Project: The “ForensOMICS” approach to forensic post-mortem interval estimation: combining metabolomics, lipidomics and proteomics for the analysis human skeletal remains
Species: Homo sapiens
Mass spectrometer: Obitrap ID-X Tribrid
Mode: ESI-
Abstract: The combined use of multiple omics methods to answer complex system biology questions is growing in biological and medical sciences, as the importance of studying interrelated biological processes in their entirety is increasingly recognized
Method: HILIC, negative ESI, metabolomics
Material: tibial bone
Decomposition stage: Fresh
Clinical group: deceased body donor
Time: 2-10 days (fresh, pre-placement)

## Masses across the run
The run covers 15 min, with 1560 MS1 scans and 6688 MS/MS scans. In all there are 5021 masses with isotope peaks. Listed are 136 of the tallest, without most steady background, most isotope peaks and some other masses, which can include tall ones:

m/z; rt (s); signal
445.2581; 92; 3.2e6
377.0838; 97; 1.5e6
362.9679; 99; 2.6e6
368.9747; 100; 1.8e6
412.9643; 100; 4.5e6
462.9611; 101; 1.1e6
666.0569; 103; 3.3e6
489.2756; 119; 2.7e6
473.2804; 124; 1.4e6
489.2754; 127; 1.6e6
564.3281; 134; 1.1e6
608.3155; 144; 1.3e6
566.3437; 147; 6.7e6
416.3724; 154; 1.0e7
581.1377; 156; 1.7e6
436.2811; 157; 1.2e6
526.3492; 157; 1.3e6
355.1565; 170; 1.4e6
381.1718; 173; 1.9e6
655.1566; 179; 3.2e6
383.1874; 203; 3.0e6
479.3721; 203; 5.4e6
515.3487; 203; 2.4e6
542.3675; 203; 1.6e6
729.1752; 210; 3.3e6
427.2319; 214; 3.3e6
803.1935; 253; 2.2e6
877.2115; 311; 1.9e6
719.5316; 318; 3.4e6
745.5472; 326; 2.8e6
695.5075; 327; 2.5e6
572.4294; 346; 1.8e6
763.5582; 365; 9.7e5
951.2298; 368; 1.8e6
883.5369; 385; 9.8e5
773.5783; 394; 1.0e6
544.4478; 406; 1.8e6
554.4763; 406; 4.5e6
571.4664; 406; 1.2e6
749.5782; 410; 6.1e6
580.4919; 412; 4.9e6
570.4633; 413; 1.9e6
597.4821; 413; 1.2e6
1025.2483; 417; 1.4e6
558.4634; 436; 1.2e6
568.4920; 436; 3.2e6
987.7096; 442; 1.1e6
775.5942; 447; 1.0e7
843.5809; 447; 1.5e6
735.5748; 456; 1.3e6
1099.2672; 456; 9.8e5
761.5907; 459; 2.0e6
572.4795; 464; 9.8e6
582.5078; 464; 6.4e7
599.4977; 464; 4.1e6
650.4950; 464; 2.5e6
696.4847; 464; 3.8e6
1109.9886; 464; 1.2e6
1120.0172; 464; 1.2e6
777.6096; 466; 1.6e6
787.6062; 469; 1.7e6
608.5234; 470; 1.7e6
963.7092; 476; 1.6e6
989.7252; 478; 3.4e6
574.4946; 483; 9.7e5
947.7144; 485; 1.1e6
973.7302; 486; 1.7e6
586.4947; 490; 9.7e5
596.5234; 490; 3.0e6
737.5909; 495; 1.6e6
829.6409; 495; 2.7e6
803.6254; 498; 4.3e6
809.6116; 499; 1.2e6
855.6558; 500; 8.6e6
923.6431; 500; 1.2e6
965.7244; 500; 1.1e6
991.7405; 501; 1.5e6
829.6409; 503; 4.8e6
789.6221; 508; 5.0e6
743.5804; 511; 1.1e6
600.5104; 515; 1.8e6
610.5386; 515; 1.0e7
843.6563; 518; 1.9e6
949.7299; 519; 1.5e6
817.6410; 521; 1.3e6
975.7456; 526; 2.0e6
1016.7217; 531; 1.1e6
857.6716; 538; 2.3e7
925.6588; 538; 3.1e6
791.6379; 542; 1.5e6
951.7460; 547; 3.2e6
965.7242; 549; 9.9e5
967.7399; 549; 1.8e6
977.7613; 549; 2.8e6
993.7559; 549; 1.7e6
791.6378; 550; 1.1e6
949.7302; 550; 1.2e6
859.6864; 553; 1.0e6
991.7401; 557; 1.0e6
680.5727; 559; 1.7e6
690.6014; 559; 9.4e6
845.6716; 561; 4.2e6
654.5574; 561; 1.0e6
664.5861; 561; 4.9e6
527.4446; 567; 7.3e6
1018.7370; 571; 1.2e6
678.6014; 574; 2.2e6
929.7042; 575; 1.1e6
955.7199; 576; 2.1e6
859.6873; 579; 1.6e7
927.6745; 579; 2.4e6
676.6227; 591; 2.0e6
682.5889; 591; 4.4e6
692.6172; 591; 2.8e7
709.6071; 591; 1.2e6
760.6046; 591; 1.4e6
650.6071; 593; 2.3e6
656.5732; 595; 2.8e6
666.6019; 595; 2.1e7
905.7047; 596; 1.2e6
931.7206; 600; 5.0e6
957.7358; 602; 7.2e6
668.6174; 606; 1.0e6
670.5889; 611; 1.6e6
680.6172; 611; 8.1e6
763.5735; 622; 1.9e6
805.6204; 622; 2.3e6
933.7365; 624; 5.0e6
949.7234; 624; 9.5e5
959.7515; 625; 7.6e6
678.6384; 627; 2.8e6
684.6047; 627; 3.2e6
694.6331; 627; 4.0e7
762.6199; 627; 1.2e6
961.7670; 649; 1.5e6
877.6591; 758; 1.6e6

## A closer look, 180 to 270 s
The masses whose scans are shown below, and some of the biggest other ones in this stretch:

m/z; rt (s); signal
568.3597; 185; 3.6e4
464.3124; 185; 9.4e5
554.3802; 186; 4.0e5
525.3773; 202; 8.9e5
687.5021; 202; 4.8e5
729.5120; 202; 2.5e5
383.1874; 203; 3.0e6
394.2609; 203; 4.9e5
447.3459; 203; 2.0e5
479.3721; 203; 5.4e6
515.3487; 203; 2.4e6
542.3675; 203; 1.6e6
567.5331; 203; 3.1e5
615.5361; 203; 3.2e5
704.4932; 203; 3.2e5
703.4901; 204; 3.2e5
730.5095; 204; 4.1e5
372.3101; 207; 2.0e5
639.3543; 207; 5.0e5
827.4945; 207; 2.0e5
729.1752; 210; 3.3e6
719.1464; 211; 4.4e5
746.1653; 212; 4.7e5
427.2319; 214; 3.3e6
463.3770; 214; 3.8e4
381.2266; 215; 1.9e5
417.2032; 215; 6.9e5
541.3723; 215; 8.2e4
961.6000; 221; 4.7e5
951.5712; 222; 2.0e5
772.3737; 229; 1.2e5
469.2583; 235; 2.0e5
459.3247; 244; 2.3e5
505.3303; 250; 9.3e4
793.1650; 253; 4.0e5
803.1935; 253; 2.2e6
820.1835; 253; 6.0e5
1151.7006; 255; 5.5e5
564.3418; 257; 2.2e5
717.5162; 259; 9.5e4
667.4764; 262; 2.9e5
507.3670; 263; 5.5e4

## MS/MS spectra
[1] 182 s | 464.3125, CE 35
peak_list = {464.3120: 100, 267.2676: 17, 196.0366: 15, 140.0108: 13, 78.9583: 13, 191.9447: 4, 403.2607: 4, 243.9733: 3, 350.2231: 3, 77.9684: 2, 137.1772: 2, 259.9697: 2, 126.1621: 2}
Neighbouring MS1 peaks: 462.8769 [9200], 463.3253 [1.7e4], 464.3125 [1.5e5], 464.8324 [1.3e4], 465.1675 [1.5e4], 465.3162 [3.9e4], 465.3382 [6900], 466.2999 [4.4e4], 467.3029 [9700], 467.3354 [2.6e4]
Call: Composition C23H47NO6P-; not identified further. Estimated probability 1.00. Likely class: Glycerophospholipids.
Peak assignments: 464.3120 = precursor | 403.2607 = C21H40O5P- loss of C2H7NO | 267.2676 = C18H35O- | 196.0366 = C5H11NO5P- | 140.0108 = C2H7NO4P- | 78.9583 = O3P-

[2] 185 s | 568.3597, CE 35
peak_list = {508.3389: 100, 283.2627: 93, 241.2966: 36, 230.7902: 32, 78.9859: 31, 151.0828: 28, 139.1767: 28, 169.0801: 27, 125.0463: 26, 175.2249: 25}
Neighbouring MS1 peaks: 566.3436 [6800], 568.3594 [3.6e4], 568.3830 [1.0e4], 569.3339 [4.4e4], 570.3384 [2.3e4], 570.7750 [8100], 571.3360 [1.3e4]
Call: lysophosphatidylcholine; LPC 18:0; C26H54NO7P; [M+HCOO]-.
Peak assignments: 508.3389 = C25H51NO7P- loss of C2H4O2 | 283.2627 = C18H35O2- | 125.0463 = C3H9O5-

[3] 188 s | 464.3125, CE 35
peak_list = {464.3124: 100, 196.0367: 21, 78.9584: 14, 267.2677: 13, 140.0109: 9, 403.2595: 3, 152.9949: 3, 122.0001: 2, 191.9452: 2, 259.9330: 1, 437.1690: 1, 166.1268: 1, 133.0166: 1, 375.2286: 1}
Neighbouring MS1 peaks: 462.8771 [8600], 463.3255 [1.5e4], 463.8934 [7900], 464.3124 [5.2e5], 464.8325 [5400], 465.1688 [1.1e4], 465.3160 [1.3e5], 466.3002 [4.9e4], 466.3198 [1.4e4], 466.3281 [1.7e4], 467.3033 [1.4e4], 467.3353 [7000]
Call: Composition C23H47NO6P-; not identified further. Estimated probability 1.00. Likely class: Glycerophospholipids.
Peak assignments: 464.3124 = precursor | 403.2595 = C21H40O5P- loss of C2H7NO | 375.2286 = C19H36O5P- loss of C4H11NO | 267.2677 = C18H35O- | 196.0367 = C5H11NO5P- | 152.9949 = C3H6O5P- | 140.0109 = C2H7NO4P- | 122.0001 = C2H5NO3P- | 78.9584 = O3P-

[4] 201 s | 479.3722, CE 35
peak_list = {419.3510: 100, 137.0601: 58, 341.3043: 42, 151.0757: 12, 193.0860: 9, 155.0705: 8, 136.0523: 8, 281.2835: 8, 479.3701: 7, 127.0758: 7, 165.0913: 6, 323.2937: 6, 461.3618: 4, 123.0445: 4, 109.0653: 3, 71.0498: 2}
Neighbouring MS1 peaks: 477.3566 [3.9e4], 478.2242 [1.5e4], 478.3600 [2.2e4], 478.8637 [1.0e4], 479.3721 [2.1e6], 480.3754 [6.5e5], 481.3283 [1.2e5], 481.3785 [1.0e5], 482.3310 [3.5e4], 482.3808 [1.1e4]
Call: Best ion formula, uncertain: C29H51O5-. Estimated probability 0.81.
Peak assignments: 479.3701 = precursor | 461.3618 = C29H49O4- loss of H2O | 419.3510 = C27H47O3- loss of C2H4O2 | 341.3043 = C21H41O3- | 323.2937 = C21H39O2- | 281.2835 = C19H37O- | 193.0860 = C11H13O3- | 165.0913 = C10H13O2- | 155.0705 = C8H11O3- | 151.0757 = C9H11O2- | 137.0601 = C8H9O2- | 127.0758 = C7H11O2-

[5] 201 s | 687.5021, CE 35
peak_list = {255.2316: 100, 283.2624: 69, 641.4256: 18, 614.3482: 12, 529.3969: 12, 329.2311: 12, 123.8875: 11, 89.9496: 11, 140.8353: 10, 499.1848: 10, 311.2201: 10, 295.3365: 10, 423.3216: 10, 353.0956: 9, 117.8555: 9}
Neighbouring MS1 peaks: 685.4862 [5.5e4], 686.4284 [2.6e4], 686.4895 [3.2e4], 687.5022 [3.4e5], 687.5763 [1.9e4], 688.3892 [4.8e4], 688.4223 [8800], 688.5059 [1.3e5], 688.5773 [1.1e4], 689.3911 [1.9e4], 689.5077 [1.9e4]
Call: Composition C38H71O10-; not identified further. Estimated probability 0.99.
Peak assignments: 329.2311 = C18H33O5- | 311.2201 = C18H31O4- | 295.3365 = C21H43- | 283.2624 = C18H35O2- | 255.2316 = C16H31O2-

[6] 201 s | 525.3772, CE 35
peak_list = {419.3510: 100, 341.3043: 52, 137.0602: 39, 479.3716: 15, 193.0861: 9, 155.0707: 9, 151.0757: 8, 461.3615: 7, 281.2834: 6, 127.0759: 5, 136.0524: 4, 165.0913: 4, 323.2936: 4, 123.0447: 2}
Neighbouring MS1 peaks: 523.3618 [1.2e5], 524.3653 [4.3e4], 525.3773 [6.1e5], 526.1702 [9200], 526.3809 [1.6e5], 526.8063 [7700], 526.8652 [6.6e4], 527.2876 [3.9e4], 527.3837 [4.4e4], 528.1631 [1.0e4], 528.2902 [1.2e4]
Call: Comes out with scan 4, and the two masses fit one molecule, C29H52O5, as [M-H]- there and [M+HCOO]- here. So this ion is probably C30H53O7-.
Peak assignments: 479.3716 = C29H51O5- loss of CH2O2 | 461.3615 = C29H49O4- loss of CH2O2 + H2O | 419.3510 = C27H47O3- | 341.3043 = C21H41O3- | 323.2936 = C21H39O2- | 281.2834 = C19H37O- | 193.0861 = C11H13O3- | 165.0913 = C10H13O2- | 155.0707 = C8H11O3- | 151.0757 = C9H11O2- | 137.0602 = C8H9O2- | 127.0759 = C7H11O2-

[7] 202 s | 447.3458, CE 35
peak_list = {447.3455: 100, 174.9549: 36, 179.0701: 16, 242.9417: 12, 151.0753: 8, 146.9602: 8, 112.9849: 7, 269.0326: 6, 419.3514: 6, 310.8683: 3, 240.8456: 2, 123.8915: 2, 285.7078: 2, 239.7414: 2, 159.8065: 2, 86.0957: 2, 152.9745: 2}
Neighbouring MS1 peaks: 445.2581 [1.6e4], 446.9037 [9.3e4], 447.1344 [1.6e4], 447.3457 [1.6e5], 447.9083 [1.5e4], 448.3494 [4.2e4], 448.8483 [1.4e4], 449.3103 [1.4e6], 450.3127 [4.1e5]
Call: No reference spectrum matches. Formula: undetermined. Mass differences fit CO to 419.3514.

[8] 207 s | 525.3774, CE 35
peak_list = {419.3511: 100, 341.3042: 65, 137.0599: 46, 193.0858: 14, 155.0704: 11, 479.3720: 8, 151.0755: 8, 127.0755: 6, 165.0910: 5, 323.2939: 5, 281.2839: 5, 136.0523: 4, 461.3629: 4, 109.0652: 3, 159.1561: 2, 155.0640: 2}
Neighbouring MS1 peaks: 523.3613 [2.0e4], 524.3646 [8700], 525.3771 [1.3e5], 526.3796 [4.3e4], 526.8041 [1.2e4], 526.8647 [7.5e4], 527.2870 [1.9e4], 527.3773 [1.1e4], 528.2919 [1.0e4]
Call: Appears at about the same time as scan 4, and together they fit one molecule, C29H52O5, as [M-H]- there and [M+HCOO]- here. So this ion is probably C30H53O7-.
Peak assignments: 479.3720 = C29H51O5- loss of CH2O2 | 419.3511 = C27H47O3- | 341.3042 = C21H41O3- | 323.2939 = C21H39O2- | 281.2839 = C19H37O- | 193.0858 = C11H13O3- | 165.0910 = C10H13O2- | 155.0704 = C8H11O3- | 151.0755 = C9H11O2- | 137.0599 = C8H9O2- | 127.0755 = C7H11O2-

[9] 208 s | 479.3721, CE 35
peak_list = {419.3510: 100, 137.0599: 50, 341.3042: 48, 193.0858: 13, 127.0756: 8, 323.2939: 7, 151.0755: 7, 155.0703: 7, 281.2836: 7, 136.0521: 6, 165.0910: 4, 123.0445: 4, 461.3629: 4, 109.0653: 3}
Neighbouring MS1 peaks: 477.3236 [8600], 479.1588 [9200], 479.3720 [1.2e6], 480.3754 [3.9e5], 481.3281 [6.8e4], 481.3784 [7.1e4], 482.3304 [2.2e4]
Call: Best ion formula, uncertain: C29H51O5-. Estimated probability 0.81.
Peak assignments: 419.3510 = C27H47O3- loss of C2H4O2 | 341.3042 = C21H41O3- | 323.2939 = C21H39O2- | 281.2836 = C19H37O- | 193.0858 = C11H13O3- | 165.0910 = C10H13O2- | 155.0703 = C8H11O3- | 151.0755 = C9H11O2- | 137.0599 = C8H9O2- | 127.0756 = C7H11O2- | 123.0445 = C7H7O2-

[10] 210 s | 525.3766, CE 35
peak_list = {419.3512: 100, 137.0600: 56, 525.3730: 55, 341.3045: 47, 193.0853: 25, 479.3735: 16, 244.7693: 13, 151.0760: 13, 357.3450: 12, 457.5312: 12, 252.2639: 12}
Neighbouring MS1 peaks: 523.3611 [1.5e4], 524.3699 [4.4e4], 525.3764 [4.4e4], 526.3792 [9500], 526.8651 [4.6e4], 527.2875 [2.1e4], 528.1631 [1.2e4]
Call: Comes out with scan 4, and the two masses fit one molecule, C29H52O5, as [M-H]- there and [M+HCOO]- here. That would make the ion C30H53O7-.
Peak assignments: 525.3730 = precursor | 479.3735 = C29H51O5- loss of CH2O2 | 419.3512 = C27H47O3- | 341.3045 = C21H41O3- | 193.0853 = C11H13O3- | 151.0760 = C9H11O2- | 137.0600 = C8H9O2-

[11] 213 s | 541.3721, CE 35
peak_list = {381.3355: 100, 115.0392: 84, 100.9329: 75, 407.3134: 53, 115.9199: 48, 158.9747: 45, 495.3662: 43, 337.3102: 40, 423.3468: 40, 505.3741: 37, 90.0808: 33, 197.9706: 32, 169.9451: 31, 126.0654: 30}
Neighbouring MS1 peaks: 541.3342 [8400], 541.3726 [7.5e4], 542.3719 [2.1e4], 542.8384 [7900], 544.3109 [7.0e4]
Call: Composition C30H53O8-; not identified further. Estimated probability 0.95.
Peak assignments: 495.3662 = C29H51O6- loss of CH2O2 | 423.3468 = C26H47O4- | 407.3134 = C25H43O4- | 381.3355 = C24H45O3- | 337.3102 = C22H41O2- | 115.0392 = C5H7O3-

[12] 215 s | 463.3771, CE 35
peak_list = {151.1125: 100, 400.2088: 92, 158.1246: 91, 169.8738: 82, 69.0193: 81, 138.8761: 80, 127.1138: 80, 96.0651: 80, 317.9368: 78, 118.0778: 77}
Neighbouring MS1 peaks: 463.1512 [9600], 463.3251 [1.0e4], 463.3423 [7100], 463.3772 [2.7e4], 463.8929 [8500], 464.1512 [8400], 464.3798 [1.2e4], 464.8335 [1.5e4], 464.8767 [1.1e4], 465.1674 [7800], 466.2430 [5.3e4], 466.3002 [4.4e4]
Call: Best ion formula, uncertain: C29H51O4-. Another ion of the same compound would help confirm this. Much of the strong signal is not assigned to this ion. The spectrum may be mixed.

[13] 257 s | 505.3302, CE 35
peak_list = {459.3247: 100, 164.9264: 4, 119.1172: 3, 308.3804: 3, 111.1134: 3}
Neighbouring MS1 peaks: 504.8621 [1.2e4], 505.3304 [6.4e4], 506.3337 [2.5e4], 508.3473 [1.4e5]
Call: Composition C33H45O4-; not identified further. Estimated probability 0.94.
Peak assignments: 459.3247 = C32H43O2- loss of CH2O2

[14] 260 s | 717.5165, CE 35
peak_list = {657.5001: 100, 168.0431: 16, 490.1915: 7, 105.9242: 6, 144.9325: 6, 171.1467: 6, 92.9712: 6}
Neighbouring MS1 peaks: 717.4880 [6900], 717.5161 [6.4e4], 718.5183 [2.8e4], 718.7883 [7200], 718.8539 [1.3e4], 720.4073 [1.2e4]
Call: Lipid: SM 32:2;O2 (C37H73N2O6P, [M+HCOO]-). Sum composition; the individual chains are not resolved.
Peak assignments: 168.0431 = C4H11NO4P-

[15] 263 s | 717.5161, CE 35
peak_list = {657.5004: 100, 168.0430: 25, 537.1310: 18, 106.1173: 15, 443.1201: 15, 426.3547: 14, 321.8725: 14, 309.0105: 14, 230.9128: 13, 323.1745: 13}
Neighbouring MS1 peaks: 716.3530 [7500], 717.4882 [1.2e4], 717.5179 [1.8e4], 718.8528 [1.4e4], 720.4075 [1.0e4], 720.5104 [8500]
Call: sphingomyelin; SM 32:2;O2; C37H73N2O6P; [M+HCOO]-.
Peak assignments: 426.3547 = C25H48NO4- | 168.0430 = C4H11NO4P-

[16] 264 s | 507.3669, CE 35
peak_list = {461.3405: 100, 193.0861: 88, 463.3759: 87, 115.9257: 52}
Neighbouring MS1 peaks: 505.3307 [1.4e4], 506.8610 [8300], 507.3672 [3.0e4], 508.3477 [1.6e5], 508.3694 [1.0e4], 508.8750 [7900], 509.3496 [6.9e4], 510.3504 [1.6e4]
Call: Likely formula C30H52O6 ([M-H]-, ion C30H51O6-). A better scan would help confirm this. Estimated probability 0.75.
Peak assignments: 463.3759 = C29H51O4- loss of CO2 | 193.0861 = C11H13O3-

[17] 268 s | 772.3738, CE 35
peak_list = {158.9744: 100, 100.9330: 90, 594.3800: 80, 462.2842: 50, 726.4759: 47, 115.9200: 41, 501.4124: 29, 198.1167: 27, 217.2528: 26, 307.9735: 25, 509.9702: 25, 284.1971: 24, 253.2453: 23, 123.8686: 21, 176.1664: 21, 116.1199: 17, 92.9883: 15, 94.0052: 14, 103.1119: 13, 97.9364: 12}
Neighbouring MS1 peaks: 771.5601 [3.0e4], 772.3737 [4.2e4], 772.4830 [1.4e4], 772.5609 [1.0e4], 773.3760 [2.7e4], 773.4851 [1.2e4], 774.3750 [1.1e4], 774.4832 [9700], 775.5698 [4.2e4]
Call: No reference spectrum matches. Formula: undetermined.

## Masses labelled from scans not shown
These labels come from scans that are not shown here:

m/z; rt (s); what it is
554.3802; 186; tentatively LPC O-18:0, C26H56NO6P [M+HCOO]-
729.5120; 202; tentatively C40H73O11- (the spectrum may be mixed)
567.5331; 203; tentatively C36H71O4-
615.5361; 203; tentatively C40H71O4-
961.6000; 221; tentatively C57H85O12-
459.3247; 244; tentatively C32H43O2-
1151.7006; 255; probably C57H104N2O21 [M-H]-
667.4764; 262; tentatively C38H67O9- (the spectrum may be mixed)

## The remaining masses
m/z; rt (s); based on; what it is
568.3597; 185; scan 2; LPC 18:0, C26H54NO7P [M+HCOO]-
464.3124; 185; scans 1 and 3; C23H47NO6P-
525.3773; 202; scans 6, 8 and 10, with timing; probably [M+HCOO]- of the molecule that gives 479.3721 (tentatively C29H52O5)
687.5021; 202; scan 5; C38H71O10-
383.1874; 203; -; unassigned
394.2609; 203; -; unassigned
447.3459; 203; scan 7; unassigned
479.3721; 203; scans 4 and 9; tentatively C29H51O5-, which with 525.3773, 515.3487 and 542.3675 fits [M-H]- of C29H52O5
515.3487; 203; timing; probably [M+Cl]- of the molecule that gives 479.3721 (tentatively C29H52O5)
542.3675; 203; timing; probably [M+NO3]- of the molecule that gives 479.3721 (tentatively C29H52O5)
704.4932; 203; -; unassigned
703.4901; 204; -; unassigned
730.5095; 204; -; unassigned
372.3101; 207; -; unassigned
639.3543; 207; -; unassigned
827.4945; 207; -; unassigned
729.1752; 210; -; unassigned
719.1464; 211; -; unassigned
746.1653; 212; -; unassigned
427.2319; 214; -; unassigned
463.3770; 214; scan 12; tentatively C29H51O4- (the spectrum may be mixed)
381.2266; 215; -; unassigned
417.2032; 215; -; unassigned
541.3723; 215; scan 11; C30H53O8-
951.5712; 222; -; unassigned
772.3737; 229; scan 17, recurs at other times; unassigned (perhaps background, or a peak's tail)
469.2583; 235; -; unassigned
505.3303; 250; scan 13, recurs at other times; C33H45O4- (perhaps background, or a peak's tail)
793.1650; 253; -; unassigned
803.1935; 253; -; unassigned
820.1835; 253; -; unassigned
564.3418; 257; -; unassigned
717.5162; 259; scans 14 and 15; SM 32:2;O2, C37H73N2O6P [M+HCOO]-
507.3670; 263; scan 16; probably C30H52O6 [M-H]-

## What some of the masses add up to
- At 203 s, 4 masses probably come from one molecule, C29H52O5: 479.3721 [M-H]-, 525.3773 [M+HCOO]-, 515.3487 [M+Cl]- and 542.3675 [M+NO3]-.